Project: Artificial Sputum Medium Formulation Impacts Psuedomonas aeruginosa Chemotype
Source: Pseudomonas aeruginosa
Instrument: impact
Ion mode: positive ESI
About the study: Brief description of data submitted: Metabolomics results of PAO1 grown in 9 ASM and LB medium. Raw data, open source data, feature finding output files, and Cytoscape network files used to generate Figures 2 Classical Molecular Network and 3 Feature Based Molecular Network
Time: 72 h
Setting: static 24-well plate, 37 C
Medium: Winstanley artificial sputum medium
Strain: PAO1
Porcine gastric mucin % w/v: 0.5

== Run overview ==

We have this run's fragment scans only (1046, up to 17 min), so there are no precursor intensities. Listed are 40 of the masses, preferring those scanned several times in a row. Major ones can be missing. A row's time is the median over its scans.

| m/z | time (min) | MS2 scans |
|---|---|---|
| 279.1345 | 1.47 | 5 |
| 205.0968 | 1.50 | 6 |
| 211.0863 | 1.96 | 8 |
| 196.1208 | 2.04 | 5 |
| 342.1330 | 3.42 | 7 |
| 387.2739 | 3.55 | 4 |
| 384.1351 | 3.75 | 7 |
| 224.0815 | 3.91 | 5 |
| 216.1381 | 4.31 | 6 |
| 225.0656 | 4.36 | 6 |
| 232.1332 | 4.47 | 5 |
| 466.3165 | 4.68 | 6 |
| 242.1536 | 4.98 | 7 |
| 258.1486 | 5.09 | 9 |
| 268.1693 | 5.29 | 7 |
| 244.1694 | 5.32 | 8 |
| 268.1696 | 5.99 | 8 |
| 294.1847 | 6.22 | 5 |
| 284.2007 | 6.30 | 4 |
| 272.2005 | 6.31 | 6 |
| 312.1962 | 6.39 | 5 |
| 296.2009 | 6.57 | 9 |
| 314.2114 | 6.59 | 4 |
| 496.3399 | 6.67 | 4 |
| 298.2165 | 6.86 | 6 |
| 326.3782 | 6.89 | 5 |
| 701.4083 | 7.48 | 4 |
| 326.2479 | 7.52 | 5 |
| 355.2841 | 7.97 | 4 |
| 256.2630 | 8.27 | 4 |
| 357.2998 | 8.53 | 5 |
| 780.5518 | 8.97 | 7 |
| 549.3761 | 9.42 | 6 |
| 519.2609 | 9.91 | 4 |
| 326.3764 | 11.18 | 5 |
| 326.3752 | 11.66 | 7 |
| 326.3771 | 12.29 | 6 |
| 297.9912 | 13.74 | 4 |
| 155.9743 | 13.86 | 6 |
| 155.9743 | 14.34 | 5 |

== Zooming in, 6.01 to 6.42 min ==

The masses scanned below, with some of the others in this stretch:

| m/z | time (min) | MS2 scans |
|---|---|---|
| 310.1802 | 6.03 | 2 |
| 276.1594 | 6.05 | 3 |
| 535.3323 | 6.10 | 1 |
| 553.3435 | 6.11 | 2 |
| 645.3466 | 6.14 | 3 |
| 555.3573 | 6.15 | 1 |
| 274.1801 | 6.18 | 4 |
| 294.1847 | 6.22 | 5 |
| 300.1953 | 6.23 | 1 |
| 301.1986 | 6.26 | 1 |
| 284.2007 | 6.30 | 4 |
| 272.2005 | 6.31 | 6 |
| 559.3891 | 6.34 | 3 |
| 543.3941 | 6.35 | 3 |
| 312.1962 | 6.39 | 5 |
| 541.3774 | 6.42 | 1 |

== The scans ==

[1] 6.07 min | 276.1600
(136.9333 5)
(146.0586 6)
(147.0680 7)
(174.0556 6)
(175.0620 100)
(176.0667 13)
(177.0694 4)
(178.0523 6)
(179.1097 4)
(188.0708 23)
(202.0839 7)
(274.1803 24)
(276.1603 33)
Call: Likely formula C16H21NO3 ([M+H]+, ion C16H22NO3+). This scan alone may not settle the call.
Annotated peaks: 174.0556 C10H8NO2+; 175.0620 C10H9NO2+•; 188.0708 C11H10NO2+; 276.1603 C16H22NO3+ precursor
Candidates for C16H21NO3 [M+H]+, with the chance of each: 3-hydroxy-2-(7-hydroxyheptyl)-1H-quinolin-4-one, OCCCCCCCc1nc2ccccc2c(O)c1O (in silico): 0.08; CCCC(O)CCCc1nc2ccccc2c(O)c1O (in silico): 0.03; none of these: 0.89

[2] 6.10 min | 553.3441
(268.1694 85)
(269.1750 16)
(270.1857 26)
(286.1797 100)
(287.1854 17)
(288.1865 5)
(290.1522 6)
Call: Ranked ion formulas (unconfirmed): C27H50N2NaO8+, score 0.08.

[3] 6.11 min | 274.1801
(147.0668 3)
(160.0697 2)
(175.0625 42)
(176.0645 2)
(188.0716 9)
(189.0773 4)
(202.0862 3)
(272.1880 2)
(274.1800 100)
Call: Likely formula C17H23NO2 ([M+H]+, ion C17H24NO2+). Class: Quinolines and derivatives. This scan alone may not settle the call.
Annotated peaks: 175.0625 C10H9NO2+•; 202.0862 C12H12NO2+; 274.1800 C17H24NO2+ precursor

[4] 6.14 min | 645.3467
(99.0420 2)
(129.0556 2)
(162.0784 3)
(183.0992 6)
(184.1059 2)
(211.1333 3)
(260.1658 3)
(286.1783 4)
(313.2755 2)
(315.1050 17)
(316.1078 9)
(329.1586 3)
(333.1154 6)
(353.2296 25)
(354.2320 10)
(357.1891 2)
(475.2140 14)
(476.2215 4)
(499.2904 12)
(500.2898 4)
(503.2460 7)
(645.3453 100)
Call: Likely formula C30H54O13 ([M+Na]+, ion C30H54NaO13+).
Annotated peaks: 99.0420 C3H8NaO2+; 183.0992 C8H16NaO3+; 211.1333 C12H19O3+; 315.1050 C12H20NaO8+; 329.1586 C16H25O7+; 333.1154 C12H22NaO9+; 499.2904 C26H43O9+; 645.3453 C30H54NaO13+ precursor
Candidates for C30H54O13 [M+Na]+, with the chance of each: CCCCCCCC(CC(=O)O)OC(=O)CC(CCCCC)OC1OC(C)C(O)C(O)C1OC1OC(C)C(O)C(O)C1O: 0.39; CCCCCCCC(CC(=O)OC(CCCCC)CC(=O)O)OC1OC(C)C(O)C(O)C1OC1OC(C)C(O)C(O)C1O: 0.05; none of these: 0.56

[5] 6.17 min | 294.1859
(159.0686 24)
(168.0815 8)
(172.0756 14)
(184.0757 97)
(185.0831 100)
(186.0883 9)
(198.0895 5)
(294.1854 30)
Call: Ranked ion formulas (unconfirmed): C20H24NO+, score 0.86. Top candidate: [M+H]+ of C20H23NO. Assuming C20H24NO+: fragments: 184.0757 C12H10NO+, 172.0756 C11H10NO+, 168.0815 C12H10N+.

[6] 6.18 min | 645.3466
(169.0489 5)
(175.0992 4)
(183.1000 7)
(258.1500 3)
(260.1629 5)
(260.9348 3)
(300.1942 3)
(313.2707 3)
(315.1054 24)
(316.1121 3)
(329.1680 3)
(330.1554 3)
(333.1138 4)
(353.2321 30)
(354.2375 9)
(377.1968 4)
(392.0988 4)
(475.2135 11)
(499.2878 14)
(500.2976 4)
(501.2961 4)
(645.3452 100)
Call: Ion formula probably C30H54NaO13+. This scan alone may not settle the call.
Annotated peaks: 169.0489 C8H9O4+; 183.1000 C8H16NaO3+; 333.1138 C12H22NaO9+; 353.2321 C20H33O5+; 475.2135 C20H36NaO11+; 499.2878 C24H44NaO9+; 645.3452 C30H54NaO13+ precursor

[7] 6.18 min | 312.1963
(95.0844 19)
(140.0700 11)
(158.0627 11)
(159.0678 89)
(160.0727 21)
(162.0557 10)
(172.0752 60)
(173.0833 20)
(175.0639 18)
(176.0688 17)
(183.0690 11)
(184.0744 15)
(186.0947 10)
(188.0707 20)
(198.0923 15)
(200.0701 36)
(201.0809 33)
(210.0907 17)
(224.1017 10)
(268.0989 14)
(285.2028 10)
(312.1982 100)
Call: Ranked ion formulas (unconfirmed): C20H26NO2+, score 0.74. Top candidate: [M+H]+ of C20H25NO2. Assuming C20H26NO2+: assigned product ions: 210.0907 C14H12NO+, 200.0701 C12H10NO2+, 188.0707 C11H10NO2+, 172.0752 C11H10NO+, 140.0700 C7H10NO2+, 95.0844 C7H11+.

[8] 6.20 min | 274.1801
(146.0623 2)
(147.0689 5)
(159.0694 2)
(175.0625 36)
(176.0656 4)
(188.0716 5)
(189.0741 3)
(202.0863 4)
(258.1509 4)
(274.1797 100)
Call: Likely formula C17H23NO2 ([M+H]+, ion C17H24NO2+). Class: Quinolines and derivatives. This scan alone may not settle the call.
Annotated peaks: 175.0625 C10H9NO2+•; 202.0863 C12H12NO2+; 274.1797 C17H24NO2+ precursor

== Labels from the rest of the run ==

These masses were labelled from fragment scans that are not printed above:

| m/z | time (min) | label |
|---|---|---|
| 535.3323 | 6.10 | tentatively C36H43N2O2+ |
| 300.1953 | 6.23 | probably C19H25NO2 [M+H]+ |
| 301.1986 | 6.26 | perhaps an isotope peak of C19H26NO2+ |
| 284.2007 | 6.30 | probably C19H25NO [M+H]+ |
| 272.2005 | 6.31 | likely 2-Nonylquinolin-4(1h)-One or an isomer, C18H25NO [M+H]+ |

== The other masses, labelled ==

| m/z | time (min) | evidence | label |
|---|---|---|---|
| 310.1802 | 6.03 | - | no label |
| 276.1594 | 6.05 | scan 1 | probably C16H21NO3 [M+H]+ |
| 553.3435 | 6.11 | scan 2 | no label |
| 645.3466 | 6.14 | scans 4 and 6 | probably C30H54O13 [M+Na]+ |
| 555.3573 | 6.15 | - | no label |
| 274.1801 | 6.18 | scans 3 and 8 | probably C17H23NO2 [M+H]+ |
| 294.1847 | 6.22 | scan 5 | no label |
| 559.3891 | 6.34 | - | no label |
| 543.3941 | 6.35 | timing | probably [2M+H]+ of the molecule that gives 272.2005 (likely 2-Nonylquinolin-4(1h)-One or an isomer) |
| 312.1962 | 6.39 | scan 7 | no label |
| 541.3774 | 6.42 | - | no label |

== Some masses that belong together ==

- At 6.31 min, 2 masses probably come from one molecule, likely 2-Nonylquinolin-4(1h)-One or an isomer (C18H25NO): 272.2005 [M+H]+ and 543.3941 [2M+H]+.